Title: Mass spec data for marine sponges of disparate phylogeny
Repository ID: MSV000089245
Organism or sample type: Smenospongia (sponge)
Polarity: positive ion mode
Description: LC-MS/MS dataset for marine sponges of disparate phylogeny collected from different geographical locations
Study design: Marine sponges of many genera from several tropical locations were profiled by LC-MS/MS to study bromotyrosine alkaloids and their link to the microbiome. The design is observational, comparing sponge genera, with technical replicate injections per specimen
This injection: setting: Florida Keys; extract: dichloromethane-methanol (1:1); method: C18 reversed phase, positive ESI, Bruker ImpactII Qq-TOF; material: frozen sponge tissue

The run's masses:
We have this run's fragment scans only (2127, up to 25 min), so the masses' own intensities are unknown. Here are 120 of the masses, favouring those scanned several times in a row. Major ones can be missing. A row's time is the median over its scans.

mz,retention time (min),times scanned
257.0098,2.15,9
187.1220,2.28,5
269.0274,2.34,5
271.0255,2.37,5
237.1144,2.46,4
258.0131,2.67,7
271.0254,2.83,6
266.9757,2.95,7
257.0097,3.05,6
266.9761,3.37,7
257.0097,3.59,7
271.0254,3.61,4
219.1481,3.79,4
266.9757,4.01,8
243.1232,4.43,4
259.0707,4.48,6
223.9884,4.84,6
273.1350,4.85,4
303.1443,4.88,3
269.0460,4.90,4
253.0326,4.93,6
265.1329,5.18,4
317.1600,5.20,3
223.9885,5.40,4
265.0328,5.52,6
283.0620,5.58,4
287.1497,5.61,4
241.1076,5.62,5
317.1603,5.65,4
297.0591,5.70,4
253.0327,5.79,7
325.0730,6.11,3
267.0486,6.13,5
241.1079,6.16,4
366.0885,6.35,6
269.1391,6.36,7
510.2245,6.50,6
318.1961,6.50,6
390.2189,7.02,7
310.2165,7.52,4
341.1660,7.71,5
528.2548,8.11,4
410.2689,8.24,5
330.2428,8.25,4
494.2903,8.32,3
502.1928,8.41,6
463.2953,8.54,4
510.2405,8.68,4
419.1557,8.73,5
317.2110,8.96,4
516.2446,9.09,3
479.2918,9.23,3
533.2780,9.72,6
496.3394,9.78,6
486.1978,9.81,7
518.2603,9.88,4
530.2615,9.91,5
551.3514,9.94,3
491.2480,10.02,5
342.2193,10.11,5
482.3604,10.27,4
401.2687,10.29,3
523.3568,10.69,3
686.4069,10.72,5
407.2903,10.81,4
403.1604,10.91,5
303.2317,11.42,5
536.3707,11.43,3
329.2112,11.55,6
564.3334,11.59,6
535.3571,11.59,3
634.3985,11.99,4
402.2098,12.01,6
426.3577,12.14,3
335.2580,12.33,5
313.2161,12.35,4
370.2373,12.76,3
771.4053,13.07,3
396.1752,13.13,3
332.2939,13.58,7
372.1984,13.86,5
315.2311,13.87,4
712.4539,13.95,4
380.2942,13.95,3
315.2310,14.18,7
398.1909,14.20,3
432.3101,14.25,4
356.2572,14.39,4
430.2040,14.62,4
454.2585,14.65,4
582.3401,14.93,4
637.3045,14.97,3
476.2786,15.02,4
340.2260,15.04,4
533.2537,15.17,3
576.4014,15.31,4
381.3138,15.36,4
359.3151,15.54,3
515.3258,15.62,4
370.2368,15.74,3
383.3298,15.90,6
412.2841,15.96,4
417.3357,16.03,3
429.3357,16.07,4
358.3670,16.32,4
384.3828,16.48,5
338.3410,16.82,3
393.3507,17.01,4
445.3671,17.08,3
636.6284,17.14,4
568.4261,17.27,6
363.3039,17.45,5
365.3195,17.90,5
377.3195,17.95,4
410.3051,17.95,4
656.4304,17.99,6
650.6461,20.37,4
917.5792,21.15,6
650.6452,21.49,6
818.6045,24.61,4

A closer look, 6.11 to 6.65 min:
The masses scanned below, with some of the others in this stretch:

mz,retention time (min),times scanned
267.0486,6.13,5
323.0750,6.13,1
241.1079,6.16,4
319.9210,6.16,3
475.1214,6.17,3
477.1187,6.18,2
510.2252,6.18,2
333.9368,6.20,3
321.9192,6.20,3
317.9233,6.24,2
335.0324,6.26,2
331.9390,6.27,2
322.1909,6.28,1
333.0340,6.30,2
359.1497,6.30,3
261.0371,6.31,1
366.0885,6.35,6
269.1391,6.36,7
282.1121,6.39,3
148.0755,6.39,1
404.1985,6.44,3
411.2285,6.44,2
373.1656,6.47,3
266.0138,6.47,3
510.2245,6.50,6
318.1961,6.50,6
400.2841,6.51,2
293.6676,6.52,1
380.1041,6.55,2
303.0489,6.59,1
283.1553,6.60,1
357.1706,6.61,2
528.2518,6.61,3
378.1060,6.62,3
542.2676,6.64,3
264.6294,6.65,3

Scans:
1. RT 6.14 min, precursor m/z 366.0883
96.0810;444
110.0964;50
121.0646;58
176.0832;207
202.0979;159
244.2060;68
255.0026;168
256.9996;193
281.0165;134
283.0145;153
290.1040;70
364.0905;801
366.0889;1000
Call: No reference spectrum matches. No confident formula. Low-mass fragments fit 110.0964 C7H12N+, 96.0810 C6H10N+.

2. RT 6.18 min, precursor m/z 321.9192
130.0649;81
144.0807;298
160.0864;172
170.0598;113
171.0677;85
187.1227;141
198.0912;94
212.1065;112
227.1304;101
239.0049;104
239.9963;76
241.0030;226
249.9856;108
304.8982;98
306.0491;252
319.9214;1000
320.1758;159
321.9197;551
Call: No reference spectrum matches. No confident formula.

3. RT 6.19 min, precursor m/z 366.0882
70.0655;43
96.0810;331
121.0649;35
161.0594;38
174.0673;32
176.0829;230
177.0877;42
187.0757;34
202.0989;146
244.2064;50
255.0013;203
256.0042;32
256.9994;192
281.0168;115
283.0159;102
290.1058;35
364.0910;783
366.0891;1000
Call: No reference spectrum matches. No confident formula. Low-mass fragments fit 96.0810 C6H10N+, 70.0655 C4H8N+.

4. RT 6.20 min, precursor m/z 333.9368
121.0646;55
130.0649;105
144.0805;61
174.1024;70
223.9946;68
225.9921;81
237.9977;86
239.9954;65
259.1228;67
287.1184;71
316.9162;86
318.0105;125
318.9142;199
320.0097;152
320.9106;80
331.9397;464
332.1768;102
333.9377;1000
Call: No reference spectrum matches. No confident formula. Low-mass fragments fit 130.0649 C9H8N+.

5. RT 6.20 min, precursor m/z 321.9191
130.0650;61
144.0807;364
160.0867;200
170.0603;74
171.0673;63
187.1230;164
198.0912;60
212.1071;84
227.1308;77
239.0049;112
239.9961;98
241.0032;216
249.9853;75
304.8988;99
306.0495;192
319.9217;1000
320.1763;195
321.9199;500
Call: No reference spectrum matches. No confident formula.

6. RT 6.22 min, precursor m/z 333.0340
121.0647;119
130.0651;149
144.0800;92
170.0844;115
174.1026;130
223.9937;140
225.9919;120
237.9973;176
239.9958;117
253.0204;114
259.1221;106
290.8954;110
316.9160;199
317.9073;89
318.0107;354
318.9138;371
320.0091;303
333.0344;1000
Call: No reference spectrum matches. No confident formula. Low-mass fragments fit 130.0651 C9H8N+.

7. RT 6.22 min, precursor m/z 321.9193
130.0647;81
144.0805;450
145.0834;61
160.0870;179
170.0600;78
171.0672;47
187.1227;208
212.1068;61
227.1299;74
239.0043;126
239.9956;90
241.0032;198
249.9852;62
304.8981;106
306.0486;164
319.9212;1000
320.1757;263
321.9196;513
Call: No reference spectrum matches. No confident formula.

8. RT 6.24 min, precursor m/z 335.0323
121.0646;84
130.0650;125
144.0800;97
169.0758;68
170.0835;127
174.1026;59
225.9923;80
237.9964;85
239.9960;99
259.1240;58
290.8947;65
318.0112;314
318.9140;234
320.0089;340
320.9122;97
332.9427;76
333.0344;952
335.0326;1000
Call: Likely metal adduct ion.

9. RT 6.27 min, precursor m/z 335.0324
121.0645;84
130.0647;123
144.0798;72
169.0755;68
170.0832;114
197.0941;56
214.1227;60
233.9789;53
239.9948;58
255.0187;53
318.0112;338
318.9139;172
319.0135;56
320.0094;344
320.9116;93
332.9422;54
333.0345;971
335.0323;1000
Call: Likely metal adduct ion.

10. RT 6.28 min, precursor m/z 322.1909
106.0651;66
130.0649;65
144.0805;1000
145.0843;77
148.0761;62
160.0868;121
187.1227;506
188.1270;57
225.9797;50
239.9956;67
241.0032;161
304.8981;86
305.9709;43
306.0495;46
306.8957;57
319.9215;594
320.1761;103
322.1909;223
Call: Best ion formula, uncertain: C20H24N3O+.
Peak assignments: 322.1909 = C20H24N3O+ precursor | 187.1227 = C12H15N2+ | 160.0868 = C9H10N3+ | 148.0761 = C9H10NO+ | 144.0805 = C10H10N+ | 130.0649 = C9H8N+ | 106.0651 = C7H8N+

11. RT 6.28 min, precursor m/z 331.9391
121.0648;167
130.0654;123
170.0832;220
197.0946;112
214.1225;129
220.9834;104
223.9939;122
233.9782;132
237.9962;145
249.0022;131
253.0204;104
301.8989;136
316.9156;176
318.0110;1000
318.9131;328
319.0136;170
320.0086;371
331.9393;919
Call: C10H12Br2N3+; most likely C10H11Br2N3 as [M+H]+. No structure assigned. Some main peaks are unassigned, so the spectrum may be mixed.

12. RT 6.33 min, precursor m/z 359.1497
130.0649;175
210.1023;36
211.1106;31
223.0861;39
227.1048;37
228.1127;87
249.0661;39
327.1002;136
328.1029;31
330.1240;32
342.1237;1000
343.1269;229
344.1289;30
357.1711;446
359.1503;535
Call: Best ion formula, uncertain: C21H19N4O2+.
Peak assignments: 359.1503 = C21H19N4O2+ precursor | 342.1237 = C21H16N3O2+ (NH3 lost) | 327.1002 = C20H13N3O2+• | 228.1127 = C13H14N3O+ | 130.0649 = C9H8N+

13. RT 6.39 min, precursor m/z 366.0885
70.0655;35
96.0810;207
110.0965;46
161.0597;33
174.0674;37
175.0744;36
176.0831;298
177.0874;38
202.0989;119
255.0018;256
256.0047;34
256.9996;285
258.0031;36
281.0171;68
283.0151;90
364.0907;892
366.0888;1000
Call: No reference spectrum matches. No confident formula. Low-mass fragments fit 110.0965 C7H12N+, 96.0810 C6H10N+.

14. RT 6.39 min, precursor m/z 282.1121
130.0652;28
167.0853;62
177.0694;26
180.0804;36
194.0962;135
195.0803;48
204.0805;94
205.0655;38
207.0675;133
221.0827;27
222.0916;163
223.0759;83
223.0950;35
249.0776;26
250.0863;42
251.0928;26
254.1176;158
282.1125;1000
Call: C17H16NO3+; most likely C17H15NO3 as [M+H]+. No structure assigned.
Peak assignments: 282.1125 = C17H16NO3+ precursor | 254.1176 = C16H16NO2+ (CO lost) | 251.0928 = C16H13NO2+• | 250.0863 = C16H12NO2+ (CH4O lost) | 249.0776 = C16H11NO2+• | 223.0759 = C15H11O2+ (C2H5NO lost) | 222.0916 = C15H12NO+ (C2H4O2 lost) | 221.0827 = C15H11NO+• | 207.0675 = C14H9NO+• | 205.0655 = C15H9O+ (C2H7NO2 lost) | 204.0805 = C15H10N+ (C2H6O3 lost) | 195.0803 = C14H11O+ (C3H5NO2 lost) | 194.0962 = C14H12N+ (C3H4O3 lost) | 180.0804 = C13H10N+ | 177.0694 = C14H9+ | 167.0853 = C13H11+ | 130.0652 = C9H8N+

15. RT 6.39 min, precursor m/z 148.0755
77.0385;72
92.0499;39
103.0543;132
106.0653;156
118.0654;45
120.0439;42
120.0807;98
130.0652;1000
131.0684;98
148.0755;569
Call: Tentatively O=C1CCc2ccccc2N1 (C9H9NO, [M+H]+).
Possible structures for C9H9NO [M+H]+ (probability): O=C1CCc2ccccc2N1 70% | 1,4-dihydroquinolin-3-ol, OC1=CNc2ccccc2C1 5% | other 25%
Peak assignments: 148.0755 = C9H10NO+ precursor | 130.0652 = C9H8N+ (H2O lost) | 120.0807 = C8H10N+ (CO lost) | 120.0439 = C7H6NO+ (C2H4 lost) | 118.0654 = C8H8N+ (CH2O lost) | 106.0653 = C7H8N+ (C2H2O lost) | 103.0543 = C8H7+ (CH3NO lost) | 77.0385 = C6H5+ (C3H5NO lost)

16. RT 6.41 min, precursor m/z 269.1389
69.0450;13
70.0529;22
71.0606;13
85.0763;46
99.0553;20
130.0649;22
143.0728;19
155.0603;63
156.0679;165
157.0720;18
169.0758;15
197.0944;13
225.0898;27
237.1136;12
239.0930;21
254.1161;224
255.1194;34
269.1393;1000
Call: C15H17N4O+; most likely C15H16N4O as [M+H]+. No structure assigned.
Peak assignments: 269.1393 = C15H17N4O+ precursor | 254.1161 = C14H14N4O+• | 239.0930 = C13H11N4O+ (C2H6 lost) | 237.1136 = C14H13N4+ (CH4O lost) | 225.0898 = C13H11N3O+• | 169.0758 = C11H9N2+ | 156.0679 = C10H8N2+• | 155.0603 = C10H7N2+ | 130.0649 = C9H8N+ | 99.0553 = C4H7N2O+ | 85.0763 = C4H9N2+ | 71.0606 = C3H7N2+ | 69.0450 = C3H5N2+

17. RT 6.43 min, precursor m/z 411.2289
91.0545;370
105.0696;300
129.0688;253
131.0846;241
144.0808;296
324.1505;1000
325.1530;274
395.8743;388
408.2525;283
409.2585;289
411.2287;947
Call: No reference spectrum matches. No confident formula. Low-mass fragments fit 144.0808 C10H10N+, 105.0696 C8H9+, 91.0545 C7H7+.

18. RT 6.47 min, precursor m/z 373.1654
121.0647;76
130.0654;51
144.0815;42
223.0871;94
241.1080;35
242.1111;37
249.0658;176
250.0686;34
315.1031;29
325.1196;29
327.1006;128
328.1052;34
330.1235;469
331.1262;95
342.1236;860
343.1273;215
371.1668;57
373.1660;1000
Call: C22H21N4O2+; most likely C22H20N4O2 as [M+H]+. No structure assigned.
Peak assignments: 373.1660 = C22H21N4O2+ precursor | 342.1236 = C21H16N3O2+ (CH5N lost) | 330.1235 = C20H16N3O2+ (C2H5N lost) | 327.1006 = C20H13N3O2+• | 249.0658 = C15H9N2O2+ | 241.1080 = C13H13N4O+ | 223.0871 = C14H11N2O+ | 144.0815 = C10H10N+ | 130.0654 = C9H8N+ | 121.0647 = C8H9O+

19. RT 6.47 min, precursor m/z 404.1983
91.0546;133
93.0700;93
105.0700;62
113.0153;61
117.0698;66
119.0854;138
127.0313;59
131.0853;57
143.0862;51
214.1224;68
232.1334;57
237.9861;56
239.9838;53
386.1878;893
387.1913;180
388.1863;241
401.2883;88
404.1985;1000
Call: C23H31ClNO3+; most likely C23H30ClNO3 as [M+H]+. No structure assigned.
Peak assignments: 404.1985 = C23H31ClNO3+ precursor | 386.1878 = C23H29ClNO2+ (H2O lost) | 232.1334 = C14H18NO2+ | 214.1224 = C14H16NO+ | 143.0862 = C11H11+ | 131.0853 = C10H11+ | 127.0313 = C7H8Cl+ | 119.0854 = C9H11+ | 117.0698 = C9H9+ | 113.0153 = C6H6Cl+ | 105.0700 = C8H9+ | 93.0700 = C7H9+ | 91.0546 = C7H7+

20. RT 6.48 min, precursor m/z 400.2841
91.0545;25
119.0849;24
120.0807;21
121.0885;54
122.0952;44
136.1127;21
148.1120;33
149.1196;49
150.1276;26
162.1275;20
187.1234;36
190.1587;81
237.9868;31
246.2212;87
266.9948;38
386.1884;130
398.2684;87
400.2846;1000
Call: C25H38NO3+; most likely C25H37NO3 as [M+H]+. No structure assigned.
Peak assignments: 400.2846 = C25H38NO3+ precursor | 246.2212 = C17H28N+ | 190.1587 = C13H20N+ | 162.1275 = C11H16N+ | 150.1276 = C10H16N+ | 149.1196 = C10H15N+• | 148.1120 = C10H14N+ | 136.1127 = C9H14N+ | 122.0952 = C8H12N+ | 121.0885 = C8H11N+• | 120.0807 = C8H10N+ | 119.0849 = C9H11+ | 91.0545 = C7H7+

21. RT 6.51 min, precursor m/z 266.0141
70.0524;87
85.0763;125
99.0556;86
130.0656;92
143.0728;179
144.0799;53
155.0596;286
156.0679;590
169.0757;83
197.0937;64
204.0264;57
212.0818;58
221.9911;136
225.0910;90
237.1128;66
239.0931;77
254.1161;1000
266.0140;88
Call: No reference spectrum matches. No confident formula. Low-mass fragments fit 130.0656 C9H8N+.

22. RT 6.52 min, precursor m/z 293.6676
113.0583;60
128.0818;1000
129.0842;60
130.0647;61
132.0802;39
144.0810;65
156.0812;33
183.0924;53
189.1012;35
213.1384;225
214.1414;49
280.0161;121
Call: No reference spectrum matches. No confident formula.

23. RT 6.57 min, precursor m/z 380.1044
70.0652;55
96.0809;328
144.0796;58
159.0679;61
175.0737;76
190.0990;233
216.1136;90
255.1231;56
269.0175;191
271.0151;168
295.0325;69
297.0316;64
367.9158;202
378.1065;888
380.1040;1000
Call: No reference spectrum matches. No confident formula. Low-mass fragments fit 96.0809 C6H10N+, 70.0652 C4H8N+.

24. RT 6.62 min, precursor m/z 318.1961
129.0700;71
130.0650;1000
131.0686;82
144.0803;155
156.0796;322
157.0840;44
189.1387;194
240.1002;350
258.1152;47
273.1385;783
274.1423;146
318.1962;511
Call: C21H24N3+; most likely C21H23N3 as [M+H]+. No structure assigned. Class: Indoles and derivatives.
Peak assignments: 318.1962 = C21H24N3+ precursor | 273.1385 = C19H17N2+ (C2H7N lost) | 189.1387 = C12H17N2+ | 156.0796 = C11H10N+ | 144.0803 = C10H10N+ | 130.0650 = C9H8N+ | 129.0700 = C10H9+

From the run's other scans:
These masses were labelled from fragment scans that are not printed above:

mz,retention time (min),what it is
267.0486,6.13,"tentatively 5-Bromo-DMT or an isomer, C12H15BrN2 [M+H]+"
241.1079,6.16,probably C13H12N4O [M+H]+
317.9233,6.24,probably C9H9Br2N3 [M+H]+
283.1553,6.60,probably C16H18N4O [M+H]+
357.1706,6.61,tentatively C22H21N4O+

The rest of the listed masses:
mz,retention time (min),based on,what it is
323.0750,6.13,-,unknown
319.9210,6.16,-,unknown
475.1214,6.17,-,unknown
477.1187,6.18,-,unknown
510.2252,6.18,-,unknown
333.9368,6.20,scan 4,unknown
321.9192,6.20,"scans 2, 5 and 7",unknown
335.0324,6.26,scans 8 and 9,probably a metal adduct ion
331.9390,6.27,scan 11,probably C10H11Br2N3 [M+H]+ (the spectrum may be mixed)
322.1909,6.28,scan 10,tentatively C20H24N3O+
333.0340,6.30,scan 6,unknown
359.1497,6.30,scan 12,tentatively C21H19N4O2+
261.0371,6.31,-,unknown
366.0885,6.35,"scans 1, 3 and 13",unknown
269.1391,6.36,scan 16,probably C15H16N4O [M+H]+
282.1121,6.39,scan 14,probably C17H15NO3 [M+H]+
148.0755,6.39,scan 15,"tentatively O=C1CCc2ccccc2N1, C9H9NO [M+H]+"
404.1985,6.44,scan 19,probably C23H30ClNO3 [M+H]+
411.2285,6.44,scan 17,unknown
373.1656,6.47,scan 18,probably C22H20N4O2 [M+H]+
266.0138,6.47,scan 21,unknown
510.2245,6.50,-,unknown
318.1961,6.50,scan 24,probably C21H23N3 [M+H]+
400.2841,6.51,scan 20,probably C25H37NO3 [M+H]+
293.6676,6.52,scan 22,unknown
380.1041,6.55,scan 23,unknown
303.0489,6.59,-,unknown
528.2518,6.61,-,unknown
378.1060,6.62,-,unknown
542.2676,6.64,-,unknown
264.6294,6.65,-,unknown